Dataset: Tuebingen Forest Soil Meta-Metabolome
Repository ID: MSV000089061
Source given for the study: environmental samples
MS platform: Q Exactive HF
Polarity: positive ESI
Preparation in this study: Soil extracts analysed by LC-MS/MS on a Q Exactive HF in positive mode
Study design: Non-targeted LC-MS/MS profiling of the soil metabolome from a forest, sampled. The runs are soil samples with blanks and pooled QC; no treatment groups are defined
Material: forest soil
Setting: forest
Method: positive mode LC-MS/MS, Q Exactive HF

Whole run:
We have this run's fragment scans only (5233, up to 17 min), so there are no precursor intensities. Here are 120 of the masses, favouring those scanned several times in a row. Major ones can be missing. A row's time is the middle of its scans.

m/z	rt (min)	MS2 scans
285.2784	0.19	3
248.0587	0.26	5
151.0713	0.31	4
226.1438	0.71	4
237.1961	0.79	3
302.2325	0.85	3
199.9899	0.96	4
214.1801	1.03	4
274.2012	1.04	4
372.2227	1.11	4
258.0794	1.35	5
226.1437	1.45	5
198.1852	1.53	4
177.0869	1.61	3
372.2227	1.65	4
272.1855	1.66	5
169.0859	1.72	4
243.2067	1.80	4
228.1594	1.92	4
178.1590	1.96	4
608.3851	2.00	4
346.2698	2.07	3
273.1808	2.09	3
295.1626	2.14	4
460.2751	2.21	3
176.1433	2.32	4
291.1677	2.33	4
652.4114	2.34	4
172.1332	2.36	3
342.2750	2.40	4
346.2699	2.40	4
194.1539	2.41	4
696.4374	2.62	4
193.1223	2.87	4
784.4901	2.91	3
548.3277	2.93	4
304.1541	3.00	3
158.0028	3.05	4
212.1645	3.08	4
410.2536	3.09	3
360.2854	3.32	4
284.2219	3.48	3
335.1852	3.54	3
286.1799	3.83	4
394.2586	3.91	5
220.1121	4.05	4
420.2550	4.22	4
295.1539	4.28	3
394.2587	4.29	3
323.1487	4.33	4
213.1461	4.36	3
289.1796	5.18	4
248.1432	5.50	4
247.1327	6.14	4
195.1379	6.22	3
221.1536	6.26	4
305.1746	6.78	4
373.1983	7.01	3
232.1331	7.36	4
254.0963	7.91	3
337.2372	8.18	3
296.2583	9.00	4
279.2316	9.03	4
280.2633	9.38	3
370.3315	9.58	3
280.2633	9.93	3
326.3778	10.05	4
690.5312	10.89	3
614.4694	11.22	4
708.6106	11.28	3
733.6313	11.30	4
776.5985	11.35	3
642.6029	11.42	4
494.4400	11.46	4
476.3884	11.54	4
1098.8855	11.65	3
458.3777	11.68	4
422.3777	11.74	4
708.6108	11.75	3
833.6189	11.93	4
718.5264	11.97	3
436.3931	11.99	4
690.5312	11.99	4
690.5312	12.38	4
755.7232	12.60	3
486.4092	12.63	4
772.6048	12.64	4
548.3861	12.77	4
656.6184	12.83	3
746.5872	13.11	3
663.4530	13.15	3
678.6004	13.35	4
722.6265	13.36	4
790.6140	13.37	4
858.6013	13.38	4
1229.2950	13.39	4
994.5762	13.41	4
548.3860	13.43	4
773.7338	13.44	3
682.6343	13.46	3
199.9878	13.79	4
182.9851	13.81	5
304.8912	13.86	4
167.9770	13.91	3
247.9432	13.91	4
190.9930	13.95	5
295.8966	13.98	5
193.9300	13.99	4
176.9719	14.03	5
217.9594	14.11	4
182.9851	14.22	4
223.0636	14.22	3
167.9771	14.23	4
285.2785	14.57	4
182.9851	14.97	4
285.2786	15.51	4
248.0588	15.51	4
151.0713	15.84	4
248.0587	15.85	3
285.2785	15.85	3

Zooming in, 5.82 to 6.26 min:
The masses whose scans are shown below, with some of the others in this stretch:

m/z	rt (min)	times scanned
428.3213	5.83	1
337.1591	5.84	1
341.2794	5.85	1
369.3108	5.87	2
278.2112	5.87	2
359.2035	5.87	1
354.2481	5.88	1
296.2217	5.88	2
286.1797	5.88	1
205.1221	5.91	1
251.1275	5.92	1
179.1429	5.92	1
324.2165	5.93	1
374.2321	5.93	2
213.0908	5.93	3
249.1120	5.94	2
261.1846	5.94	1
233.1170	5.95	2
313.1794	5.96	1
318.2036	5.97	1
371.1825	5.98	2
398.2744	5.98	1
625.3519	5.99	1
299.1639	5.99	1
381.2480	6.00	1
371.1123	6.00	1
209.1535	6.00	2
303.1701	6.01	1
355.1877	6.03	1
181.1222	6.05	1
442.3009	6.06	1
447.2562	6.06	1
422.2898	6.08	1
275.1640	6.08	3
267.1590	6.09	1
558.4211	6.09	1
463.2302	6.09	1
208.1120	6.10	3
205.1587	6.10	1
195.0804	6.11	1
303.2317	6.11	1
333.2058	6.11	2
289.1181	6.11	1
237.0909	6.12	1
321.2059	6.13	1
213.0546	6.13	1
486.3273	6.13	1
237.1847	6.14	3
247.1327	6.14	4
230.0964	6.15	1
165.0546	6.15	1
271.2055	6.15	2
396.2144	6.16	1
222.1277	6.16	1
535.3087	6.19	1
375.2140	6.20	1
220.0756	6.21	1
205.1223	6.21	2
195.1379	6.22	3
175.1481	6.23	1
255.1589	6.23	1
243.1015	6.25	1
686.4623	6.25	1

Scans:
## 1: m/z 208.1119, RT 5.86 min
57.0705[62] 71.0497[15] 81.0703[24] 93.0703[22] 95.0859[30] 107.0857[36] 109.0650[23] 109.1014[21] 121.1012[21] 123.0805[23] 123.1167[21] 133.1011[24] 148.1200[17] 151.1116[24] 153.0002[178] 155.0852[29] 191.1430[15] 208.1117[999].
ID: Ion formula probably C15H14N+.

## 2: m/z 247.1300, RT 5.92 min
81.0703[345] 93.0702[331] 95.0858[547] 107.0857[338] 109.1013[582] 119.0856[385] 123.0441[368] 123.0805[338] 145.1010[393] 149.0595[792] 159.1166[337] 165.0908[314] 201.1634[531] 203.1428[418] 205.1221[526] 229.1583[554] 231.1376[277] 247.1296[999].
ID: Composition C13H20NaO3+; not identified further. This ion alone may not settle the call. Estimated probability 0.96.
Assigned peaks:
  81.0703: C6H9+
  93.0702: C7H9+
  95.0858: C7H11+
  107.0857: C8H11+
  109.1013: C8H13+
  119.0856: C9H11+
  123.0441: C7H7O2+
  123.0805: C8H11O+
  149.0595: C9H9O2+
  165.0908: C10H13O2+ (C3H7NaO lost)
  205.1221: C13H17O2+
  247.1296: C13H20NaO3+ precursor

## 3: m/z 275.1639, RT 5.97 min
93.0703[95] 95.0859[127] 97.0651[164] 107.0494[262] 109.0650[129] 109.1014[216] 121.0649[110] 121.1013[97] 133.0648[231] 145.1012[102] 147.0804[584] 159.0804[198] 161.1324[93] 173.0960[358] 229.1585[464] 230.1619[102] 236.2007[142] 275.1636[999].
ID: Ion C17H23O3+, likely [M+H]+ of C17H22O3; structure open. Estimated probability 0.96.
Assigned peaks:
  93.0703: C7H9+
  95.0859: C7H11+
  97.0651: C6H9O+
  107.0494: C7H7O+
  109.0650: C7H9O+
  109.1014: C8H13+
  121.0649: C8H9O+
  133.0648: C9H9O+
  147.0804: C10H11O+
  159.0804: C11H11O+
  161.1324: C12H17+
  173.0960: C12H13O+
  229.1585: C16H21O+ (CH2O2 lost)
  275.1636: C17H23O3+ precursor
Chance of each structure for C17H22O3 [M+H]+:
  0.30 Podocarpic acid, CC1(C(=O)O)CCCC2(C)c3cc(O)ccc3CCC12
  0.03 CC1(C(=O)O)CCCC2(C)C3C=CC(=O)C=C3CCC12 (in silico)
  0.67 other

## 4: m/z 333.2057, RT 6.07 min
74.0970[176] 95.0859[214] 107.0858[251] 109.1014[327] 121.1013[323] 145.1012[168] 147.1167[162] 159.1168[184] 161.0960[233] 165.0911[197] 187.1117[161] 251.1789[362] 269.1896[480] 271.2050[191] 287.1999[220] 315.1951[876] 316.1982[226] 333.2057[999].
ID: Ion C20H29O4+, likely [M+H]+ of C20H28O4; structure open. Estimated probability 0.91.
Assigned peaks:
  95.0859: C7H11+
  107.0858: C8H11+
  109.1014: C8H13+
  161.0960: C11H13O+
  165.0911: C10H13O2+
  187.1117: C13H15O+
  251.1789: C19H23+
  269.1896: C19H25O+ (CH2O2 + H2O lost)
  271.2050: C19H27O+ (CH2O3 lost)
  315.1951: C20H27O3+ (H2O lost)
  333.2057: C20H29O4+ precursor

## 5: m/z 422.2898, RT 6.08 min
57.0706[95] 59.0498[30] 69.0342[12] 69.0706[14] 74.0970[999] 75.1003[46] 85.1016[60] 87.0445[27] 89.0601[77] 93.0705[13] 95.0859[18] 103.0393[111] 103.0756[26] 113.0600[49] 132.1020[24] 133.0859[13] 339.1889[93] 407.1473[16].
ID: Composition C24H40NO5+; not identified further. Estimated probability 0.90.
Assigned peaks:
  57.0706: C4H9+
  74.0970: C4H12N+
  85.1016: C6H13+
  103.0393: C4H7O3+
  113.0600: C6H9O2+

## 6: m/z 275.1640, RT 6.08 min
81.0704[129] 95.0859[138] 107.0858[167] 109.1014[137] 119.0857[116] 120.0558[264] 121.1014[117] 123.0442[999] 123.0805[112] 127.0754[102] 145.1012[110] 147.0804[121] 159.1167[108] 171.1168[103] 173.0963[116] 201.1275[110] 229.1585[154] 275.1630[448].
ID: Composition C17H23O3+; not identified further. Estimated probability 0.99.
Assigned peaks:
  81.0704: C6H9+
  95.0859: C7H11+
  107.0858: C8H11+
  109.1014: C8H13+
  119.0857: C9H11+
  123.0442: C7H7O2+
  123.0805: C8H11O+
  127.0754: C7H11O2+
  147.0804: C10H11O+
  171.1168: C13H15+
  173.0963: C12H13O+
  201.1275: C14H17O+ (C3H6O2 lost)
  229.1585: C16H21O+ (CH2O2 lost)
  275.1630: C17H23O3+ precursor

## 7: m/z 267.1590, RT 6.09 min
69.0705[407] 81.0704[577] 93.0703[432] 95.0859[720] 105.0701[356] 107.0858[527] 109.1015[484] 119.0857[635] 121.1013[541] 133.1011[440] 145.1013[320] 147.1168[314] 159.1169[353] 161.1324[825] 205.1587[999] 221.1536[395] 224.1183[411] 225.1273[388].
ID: Ion C15H23O4+, likely [M+H]+ of C15H22O4; structure open. Estimated probability 0.84.
Assigned peaks:
  69.0705: C5H9+
  81.0704: C6H9+
  93.0703: C7H9+
  95.0859: C7H11+
  105.0701: C8H9+
  107.0858: C8H11+
  109.1015: C8H13+
  119.0857: C9H11+
  161.1324: C12H17+
  205.1587: C14H21O+ (CH2O3 lost)
  221.1536: C14H21O2+ (CH2O2 lost)
Chance of each structure for C15H22O4 [M+H]+:
  0.06 Deoxyartemisinin, CC1CCC2C(C)C(=O)OC3OC4(C)CCC1C32O4
  0.04 Aogacillin A, C=C1C(=O)C(C)(O)C(=O)OC12C(C)CCCC2CC
  0.90 other

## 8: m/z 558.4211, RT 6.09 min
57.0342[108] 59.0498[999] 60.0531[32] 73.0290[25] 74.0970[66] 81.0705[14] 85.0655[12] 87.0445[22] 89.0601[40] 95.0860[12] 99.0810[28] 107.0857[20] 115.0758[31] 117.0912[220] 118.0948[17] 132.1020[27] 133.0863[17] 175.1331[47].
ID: [M+NH4]+ of C27H56O10: PPG (9), CC(O)COC(C)COC(C)COC(C)COC(C)COC(C)COC(C)COC(C)COC(C)CO. Estimated probability 0.95.
Assigned peaks:
  57.0342: C3H5O+
  59.0498: C3H7O+
  117.0912: C6H13O2+
  175.1331: C9H19O3+
Chance of each structure for C27H56O10 [M+NH4]+:
  0.95 PPG (9), CC(O)COC(C)COC(C)COC(C)COC(C)COC(C)COC(C)COC(C)COC(C)CO
  0.05 other

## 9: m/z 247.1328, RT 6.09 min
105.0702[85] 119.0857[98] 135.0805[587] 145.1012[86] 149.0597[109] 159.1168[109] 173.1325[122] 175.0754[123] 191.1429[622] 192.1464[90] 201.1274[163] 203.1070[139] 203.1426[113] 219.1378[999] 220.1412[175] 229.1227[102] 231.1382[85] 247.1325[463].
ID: Composition C15H19O3+; not identified further. Estimated probability 0.99.
Assigned peaks:
  105.0702: C8H9+
  119.0857: C9H11+
  135.0805: C9H11O+
  149.0597: C9H9O2+ (C6H10O lost)
  173.1325: C13H17+ (C2H2O3 lost)
  175.0754: C11H11O2+ (C4H8O lost)
  191.1429: C13H19O+ (C2O2 lost)
  201.1274: C14H17O+ (CH2O2 lost)
  203.1070: C13H15O2+ (C2H4O lost)
  203.1426: C14H19O+ (CO2 lost)
  219.1378: C14H19O2+ (CO lost)
  229.1227: C15H17O2+ (H2O lost)
  247.1325: C15H19O3+ precursor

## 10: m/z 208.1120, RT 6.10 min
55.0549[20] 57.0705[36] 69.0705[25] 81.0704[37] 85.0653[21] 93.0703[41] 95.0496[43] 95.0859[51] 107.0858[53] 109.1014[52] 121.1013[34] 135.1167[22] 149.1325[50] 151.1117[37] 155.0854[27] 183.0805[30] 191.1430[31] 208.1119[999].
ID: Ion formula probably C15H14N+.

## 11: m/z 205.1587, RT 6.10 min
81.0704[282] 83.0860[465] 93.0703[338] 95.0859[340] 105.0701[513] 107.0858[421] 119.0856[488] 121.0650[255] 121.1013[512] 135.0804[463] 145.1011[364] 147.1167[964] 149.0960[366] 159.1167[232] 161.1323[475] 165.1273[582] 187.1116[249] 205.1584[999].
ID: Composition C14H21O+; not identified further. Estimated probability 1.00.
Assigned peaks:
  81.0704: C6H9+
  83.0860: C6H11+
  93.0703: C7H9+
  95.0859: C7H11+
  105.0701: C8H9+
  107.0858: C8H11+ (C6H10O lost)
  119.0856: C9H11+ (C5H10O lost)
  121.0650: C8H9O+ (C6H12 lost)
  135.0804: C9H11O+ (C5H10 lost)
  149.0960: C10H13O+ (C4H8 lost)
  161.1323: C12H17+ (C2H4O lost)
  165.1273: C11H17O+ (C3H4 lost)
  205.1584: C14H21O+ precursor

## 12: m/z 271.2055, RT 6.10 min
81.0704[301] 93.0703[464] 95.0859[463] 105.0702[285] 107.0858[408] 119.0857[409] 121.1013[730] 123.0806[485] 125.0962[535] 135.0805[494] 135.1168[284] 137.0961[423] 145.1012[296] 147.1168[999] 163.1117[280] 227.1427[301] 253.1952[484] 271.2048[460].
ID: Composition C19H27O+; not identified further. Estimated probability 1.00.
Assigned peaks:
  81.0704: C6H9+
  93.0703: C7H9+
  95.0859: C7H11+
  105.0702: C8H9+
  107.0858: C8H11+
  119.0857: C9H11+
  123.0806: C8H11O+
  125.0962: C8H13O+
  135.0805: C9H11O+
  135.1168: C10H15+
  137.0961: C9H13O+
  163.1117: C11H15O+
  227.1427: C16H19O+ (C3H8 lost)
  253.1952: C19H25+ (H2O lost)
  271.2048: C19H27O+ precursor

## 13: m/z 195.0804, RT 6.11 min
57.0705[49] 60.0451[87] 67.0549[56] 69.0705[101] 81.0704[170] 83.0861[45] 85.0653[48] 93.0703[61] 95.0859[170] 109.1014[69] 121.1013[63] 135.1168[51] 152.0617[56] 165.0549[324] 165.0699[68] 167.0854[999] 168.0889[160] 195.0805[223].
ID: Ion formula probably C14H11O+. Estimated probability 0.87.
Assigned peaks:
  165.0699: C13H9+ (CH2O lost)
  167.0854: C13H11+ (CO lost)
  195.0805: C14H11O+ precursor
Chance of each structure:
  0.11 benzoin, O=C(c1ccccc1)C(O)c1ccccc1 as [M+H-H2O]+
  0.04 9,10-epoxy-9,10-dihydrophenanthrene, c1ccc2c(c1)-c1ccccc1C1OC21 as [M+H]+
  0.85 other

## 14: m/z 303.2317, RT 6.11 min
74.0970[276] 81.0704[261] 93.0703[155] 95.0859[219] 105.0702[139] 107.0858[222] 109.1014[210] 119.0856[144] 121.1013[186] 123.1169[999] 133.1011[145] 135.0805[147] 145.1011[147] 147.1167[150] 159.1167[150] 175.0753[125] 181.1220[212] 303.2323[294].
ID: Composition C20H31O2+; not identified further. Estimated probability 1.00.
Assigned peaks:
  81.0704: C6H9+
  93.0703: C7H9+
  95.0859: C7H11+
  105.0702: C8H9+
  107.0858: C8H11+
  109.1014: C8H13+
  119.0856: C9H11+
  123.1169: C9H15+
  135.0805: C9H11O+
  175.0753: C11H11O2+
  181.1220: C11H17O2+
  303.2323: C20H31O2+ precursor

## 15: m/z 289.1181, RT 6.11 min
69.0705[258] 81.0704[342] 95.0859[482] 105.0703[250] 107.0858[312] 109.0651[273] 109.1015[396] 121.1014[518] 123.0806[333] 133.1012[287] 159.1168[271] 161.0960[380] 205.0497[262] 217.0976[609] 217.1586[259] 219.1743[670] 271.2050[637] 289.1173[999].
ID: Ion formula probably C15H17N2O4+. This spectrum alone may not be enough to confirm it. Estimated probability 0.62.
Assigned peaks:
  69.0705: C5H9+
  81.0704: C6H9+
  95.0859: C7H11+
  105.0703: C8H9+
  107.0858: C8H11+
  109.0651: C7H9O+
  109.1015: C8H13+
  123.0806: C8H11O+
  161.0960: C11H13O+
  205.0497: C11H9O4+ (C4H8N2 lost)
  217.0976: C12H13N2O2+ (C3H4O2 lost)
  289.1173: C15H17N2O4+ precursor

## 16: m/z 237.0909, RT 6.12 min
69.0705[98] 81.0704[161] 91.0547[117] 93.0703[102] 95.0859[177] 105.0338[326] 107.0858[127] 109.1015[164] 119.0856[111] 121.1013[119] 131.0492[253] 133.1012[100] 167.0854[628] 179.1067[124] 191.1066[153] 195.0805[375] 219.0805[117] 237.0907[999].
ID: Composition C16H13O2+; not identified further.

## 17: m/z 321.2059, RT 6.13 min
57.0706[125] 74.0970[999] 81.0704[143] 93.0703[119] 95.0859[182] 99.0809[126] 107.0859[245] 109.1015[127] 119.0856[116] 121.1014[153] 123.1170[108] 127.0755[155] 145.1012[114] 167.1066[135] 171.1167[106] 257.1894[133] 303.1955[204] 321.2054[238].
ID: Ion C19H29O4+, likely [M+H]+ of C19H28O4; structure open. Estimated probability 0.80.
Assigned peaks:
  57.0706: C4H9+
  81.0704: C6H9+
  93.0703: C7H9+
  95.0859: C7H11+
  99.0809: C6H11O+
  107.0859: C8H11+
  109.1015: C8H13+
  119.0856: C9H11+
  123.1170: C9H15+
  127.0755: C7H11O2+
  167.1066: C10H15O2+
  171.1167: C13H15+
  303.1955: C19H27O3+ (H2O lost)
  321.2054: C19H29O4+ precursor
Chance of each structure for C19H28O4 [M+H]+:
  0.10 CC1(C(=O)O)CCCC2(C)C3CCC4(O)CC3(CCC12)CC4=O
  0.03 3-HYDROXY-4-(SUCCIN-2-YL)-CARYOLANE delta-LACTONE, CC12CCC3C(CC3(C)C)C3(C1)OC(=O)CC(C(=O)O)C3CC2
  0.03 CC1(C(=O)O)CCCC2(C)C3CCC4CC3(CCC12)CC(=O)O4
  0.84 other

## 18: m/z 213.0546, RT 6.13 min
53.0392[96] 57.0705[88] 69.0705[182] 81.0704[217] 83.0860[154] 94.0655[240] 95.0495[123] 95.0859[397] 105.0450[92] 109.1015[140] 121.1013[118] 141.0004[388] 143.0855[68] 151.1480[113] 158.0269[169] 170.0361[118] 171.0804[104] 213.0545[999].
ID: By mass alone: 105.0450 C6H5N2+, 95.0495 C6H7O+, 94.0655 C6H8N+, 69.0705 C5H9+.

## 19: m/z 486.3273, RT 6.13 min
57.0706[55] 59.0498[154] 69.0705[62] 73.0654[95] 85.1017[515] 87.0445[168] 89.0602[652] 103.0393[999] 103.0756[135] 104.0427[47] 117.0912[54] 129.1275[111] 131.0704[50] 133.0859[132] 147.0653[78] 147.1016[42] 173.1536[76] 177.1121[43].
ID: Ion C22H48NO10+, likely [M+NH4]+ of C22H44O10; structure open. Estimated probability 0.98.
Assigned peaks:
  57.0706: C4H9+
  59.0498: C3H7O+
  69.0705: C5H9+
  73.0654: C4H9O+
  85.1017: C6H13+
  87.0445: C4H7O2+
  89.0602: C4H9O2+
  103.0393: C4H7O3+
  103.0756: C5H11O2+
  117.0912: C6H13O2+
  129.1275: C8H17O+
  131.0704: C6H11O3+
  147.0653: C6H11O4+
  147.1016: C7H15O3+
  173.1536: C10H21O2+
  177.1121: C8H17O4+
Chance of each structure for C22H44O10 [M+NH4]+:
  0.45 CCCCCCOCCOCCOCCOCCOCCOCCOCCOCC(=O)O
  0.55 other

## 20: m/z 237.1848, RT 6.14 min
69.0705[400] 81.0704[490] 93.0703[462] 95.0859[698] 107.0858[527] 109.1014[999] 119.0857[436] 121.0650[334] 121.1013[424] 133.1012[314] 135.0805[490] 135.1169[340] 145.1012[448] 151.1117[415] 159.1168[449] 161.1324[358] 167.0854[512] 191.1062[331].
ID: Composition C15H25O2+; not identified further. Estimated probability 1.00.
Assigned peaks:
  69.0705: C5H9+
  81.0704: C6H9+
  93.0703: C7H9+
  95.0859: C7H11+
  107.0858: C8H11+
  109.1014: C8H13+
  119.0857: C9H11+
  121.0650: C8H9O+
  135.0805: C9H11O+
  135.1169: C10H15+
  151.1117: C10H15O+ (C5H10O lost)
  161.1324: C12H17+ (C3H8O2 lost)

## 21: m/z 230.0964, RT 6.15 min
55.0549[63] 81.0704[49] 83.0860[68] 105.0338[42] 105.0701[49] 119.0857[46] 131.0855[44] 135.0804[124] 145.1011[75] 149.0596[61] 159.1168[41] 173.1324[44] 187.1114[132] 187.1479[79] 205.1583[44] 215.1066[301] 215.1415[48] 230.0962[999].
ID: By mass alone: 135.0804 C9H11O+, 119.0857 C9H11+, 105.0701 C8H9+, 83.0860 C6H11+, 81.0704 C6H9+.

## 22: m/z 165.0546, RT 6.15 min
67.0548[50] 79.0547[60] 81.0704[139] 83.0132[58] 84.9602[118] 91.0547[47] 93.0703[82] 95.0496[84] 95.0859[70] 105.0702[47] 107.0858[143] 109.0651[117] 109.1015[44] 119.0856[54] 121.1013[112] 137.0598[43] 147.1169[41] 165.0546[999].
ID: Composition C9H9O3+; not identified further. Estimated probability 0.95.
Assigned peaks:
  67.0548: C5H7+ (C4H2O3 lost)
  79.0547: C6H7+ (C3H2O3 lost)
  81.0704: C6H9+ (C3O3 lost)
  83.0132: C4H3O2+ (C5H6O lost)
  91.0547: C7H7+ (C2H2O3 lost)
  93.0703: C7H9+ (C2O3 lost)
  95.0496: C6H7O+ (C3H2O2 lost)
  109.0651: C7H9O+ (C2O2 lost)
  137.0598: C8H9O2+ (CO lost)
  165.0546: C9H9O3+ precursor

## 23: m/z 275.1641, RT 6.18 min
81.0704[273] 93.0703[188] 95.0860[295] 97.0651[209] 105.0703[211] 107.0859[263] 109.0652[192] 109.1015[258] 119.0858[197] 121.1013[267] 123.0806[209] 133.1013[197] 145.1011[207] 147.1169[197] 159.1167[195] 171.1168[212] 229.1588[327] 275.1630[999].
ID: Composition C17H23O3+; not identified further. Estimated probability 1.00.
Assigned peaks:
  81.0704: C6H9+
  93.0703: C7H9+
  95.0860: C7H11+
  97.0651: C6H9O+
  105.0703: C8H9+
  107.0859: C8H11+
  109.0652: C7H9O+
  109.1015: C8H13+
  119.0858: C9H11+
  123.0806: C8H11O+
  171.1168: C13H15+
  229.1588: C16H21O+ (CH2O2 lost)
  275.1630: C17H23O3+ precursor

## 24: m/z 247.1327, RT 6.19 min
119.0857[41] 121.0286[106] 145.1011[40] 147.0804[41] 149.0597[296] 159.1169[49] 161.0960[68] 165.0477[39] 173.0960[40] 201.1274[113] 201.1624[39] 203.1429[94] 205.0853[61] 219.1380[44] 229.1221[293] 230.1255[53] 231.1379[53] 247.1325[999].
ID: Composition C15H19O3+; not identified further. Estimated probability 1.00.
Assigned peaks:
  119.0857: C9H11+
  121.0286: C7H5O2+
  147.0804: C10H11O+
  149.0597: C9H9O2+ (C6H10O lost)
  161.0960: C11H13O+ (C4H6O2 lost)
  173.0960: C12H13O+ (C3H6O2 lost)
  201.1274: C14H17O+ (CH2O2 lost)
  203.1429: C14H19O+ (CO2 lost)
  205.0853: C12H13O3+ (C3H6 lost)
  219.1380: C14H19O2+ (CO lost)
  229.1221: C15H17O2+ (H2O lost)
  247.1325: C15H19O3+ precursor

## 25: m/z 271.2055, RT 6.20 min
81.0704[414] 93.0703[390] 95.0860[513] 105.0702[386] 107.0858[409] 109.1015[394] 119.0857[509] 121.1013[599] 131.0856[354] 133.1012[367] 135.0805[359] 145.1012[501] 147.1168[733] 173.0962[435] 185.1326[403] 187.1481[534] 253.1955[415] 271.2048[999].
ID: Composition C19H27O+; not identified further. Estimated probability 1.00.
Assigned peaks:
  81.0704: C6H9+
  93.0703: C7H9+
  95.0860: C7H11+
  105.0702: C8H9+
  107.0858: C8H11+
  109.1015: C8H13+
  119.0857: C9H11+
  135.0805: C9H11O+
  173.0962: C12H13O+ (C7H14 lost)
  185.1326: C14H17+ (C5H10O lost)
  187.1481: C14H19+ (C5H8O lost)
  253.1955: C19H25+ (H2O lost)
  271.2048: C19H27O+ precursor

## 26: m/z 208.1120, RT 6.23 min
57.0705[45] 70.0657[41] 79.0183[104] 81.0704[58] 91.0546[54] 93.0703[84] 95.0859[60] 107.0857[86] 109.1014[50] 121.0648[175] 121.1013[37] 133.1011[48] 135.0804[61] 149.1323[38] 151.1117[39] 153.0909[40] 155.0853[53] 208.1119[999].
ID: Ion formula probably C15H14N+.

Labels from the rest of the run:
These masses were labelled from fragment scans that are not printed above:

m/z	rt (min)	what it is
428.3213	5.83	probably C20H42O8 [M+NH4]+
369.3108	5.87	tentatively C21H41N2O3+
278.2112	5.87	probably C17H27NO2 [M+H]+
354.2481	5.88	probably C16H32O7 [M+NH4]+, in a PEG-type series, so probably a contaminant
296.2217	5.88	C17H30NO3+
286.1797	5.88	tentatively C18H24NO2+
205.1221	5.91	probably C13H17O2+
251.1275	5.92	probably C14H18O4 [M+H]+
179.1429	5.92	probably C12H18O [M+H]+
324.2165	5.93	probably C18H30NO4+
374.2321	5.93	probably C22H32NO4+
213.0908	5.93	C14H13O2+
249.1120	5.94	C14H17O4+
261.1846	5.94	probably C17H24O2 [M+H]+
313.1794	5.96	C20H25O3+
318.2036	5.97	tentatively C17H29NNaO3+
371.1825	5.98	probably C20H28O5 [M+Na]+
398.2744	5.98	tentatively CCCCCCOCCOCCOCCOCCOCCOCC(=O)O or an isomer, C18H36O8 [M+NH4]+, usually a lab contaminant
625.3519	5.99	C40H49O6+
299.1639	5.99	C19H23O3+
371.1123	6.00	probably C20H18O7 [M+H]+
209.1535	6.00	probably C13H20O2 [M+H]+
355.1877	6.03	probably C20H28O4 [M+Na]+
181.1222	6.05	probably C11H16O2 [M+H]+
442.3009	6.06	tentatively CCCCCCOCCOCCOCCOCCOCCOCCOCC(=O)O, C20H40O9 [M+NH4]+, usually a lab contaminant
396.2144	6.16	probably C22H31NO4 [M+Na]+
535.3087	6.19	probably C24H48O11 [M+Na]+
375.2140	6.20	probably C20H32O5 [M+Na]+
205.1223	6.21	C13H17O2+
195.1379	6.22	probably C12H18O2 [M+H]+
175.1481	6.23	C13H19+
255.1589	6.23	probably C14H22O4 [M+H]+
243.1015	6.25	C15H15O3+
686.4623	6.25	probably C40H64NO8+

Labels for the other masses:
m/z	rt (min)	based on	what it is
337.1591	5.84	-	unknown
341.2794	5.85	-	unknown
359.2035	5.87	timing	probably [M+Na]+ of the molecule that gives 354.2481 (C16H32O7), in a PEG-type series, so probably a contaminant
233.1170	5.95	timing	probably [M+H-H2O]+ of the molecule that gives 251.1275 (C14H18O4)
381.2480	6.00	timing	probably [M+H]+ of the molecule that gives 398.2744 (tentatively CCCCCCOCCOCCOCCOCCOCCOCC(=O)O or an isomer), usually a lab contaminant
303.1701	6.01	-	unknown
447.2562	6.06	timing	probably [M+Na]+ of the molecule that gives 442.3009 (tentatively CCCCCCOCCOCCOCCOCCOCCOCCOCC(=O)O), usually a lab contaminant
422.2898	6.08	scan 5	C24H40NO5+
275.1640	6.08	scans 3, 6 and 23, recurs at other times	probably C17H22O3 [M+H]+ (perhaps background, or a peak's tail)
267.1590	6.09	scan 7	probably C15H22O4 [M+H]+
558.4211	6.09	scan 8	PPG (9), C27H56O10 [M+NH4]+, usually a lab contaminant
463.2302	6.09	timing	probably [M+K]+ of the molecule that gives 442.3009 (tentatively CCCCCCOCCOCCOCCOCCOCCOCCOCC(=O)O), usually a lab contaminant
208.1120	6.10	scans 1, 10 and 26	tentatively C15H14N+
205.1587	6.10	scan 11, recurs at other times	C14H21O+ (perhaps background, or a peak's tail)
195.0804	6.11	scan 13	tentatively C14H11O+
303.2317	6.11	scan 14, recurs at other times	C20H31O2+ (perhaps background, or a peak's tail)
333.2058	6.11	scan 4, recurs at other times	probably C20H28O4 [M+H]+ (perhaps background, or a peak's tail)
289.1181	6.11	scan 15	tentatively C15H17N2O4+
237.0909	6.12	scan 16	probably C16H13O2+
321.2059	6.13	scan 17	probably C19H28O4 [M+H]+
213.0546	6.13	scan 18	unknown
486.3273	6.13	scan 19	probably C22H44O10 [M+NH4]+, in a PEG-type series, so probably a contaminant
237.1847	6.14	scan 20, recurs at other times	C15H25O2+ (perhaps background, or a peak's tail)
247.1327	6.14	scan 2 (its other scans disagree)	probably C13H20NaO3+
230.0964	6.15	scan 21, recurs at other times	unknown (perhaps background, or a peak's tail)
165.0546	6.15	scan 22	C9H9O3+
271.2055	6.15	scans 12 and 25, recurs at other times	C19H27O+ (perhaps background, or a peak's tail)
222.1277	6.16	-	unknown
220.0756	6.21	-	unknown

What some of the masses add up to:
- At 5.88 min, 2 masses probably come from one molecule, C16H32O7, in a PEG-type series, so probably a contaminant: 354.2481 [M+NH4]+ and 359.2035 [M+Na]+.
- At 5.92 min, 2 masses probably come from one molecule, C14H18O4: 251.1275 [M+H]+ and 233.1170 [M+H-H2O]+.
- At 5.98 min, 2 masses probably come from one molecule, tentatively CCCCCCOCCOCCOCCOCCOCCOCC(=O)O or an isomer (C18H36O8), usually a lab contaminant: 398.2744 [M+NH4]+ and 381.2480 [M+H]+.
- At 6.06 min, 3 masses probably come from one molecule, tentatively CCCCCCOCCOCCOCCOCCOCCOCCOCC(=O)O (C20H40O9), usually a lab contaminant: 442.3009 [M+NH4]+, 447.2562 [M+Na]+ and 463.2302 [M+K]+.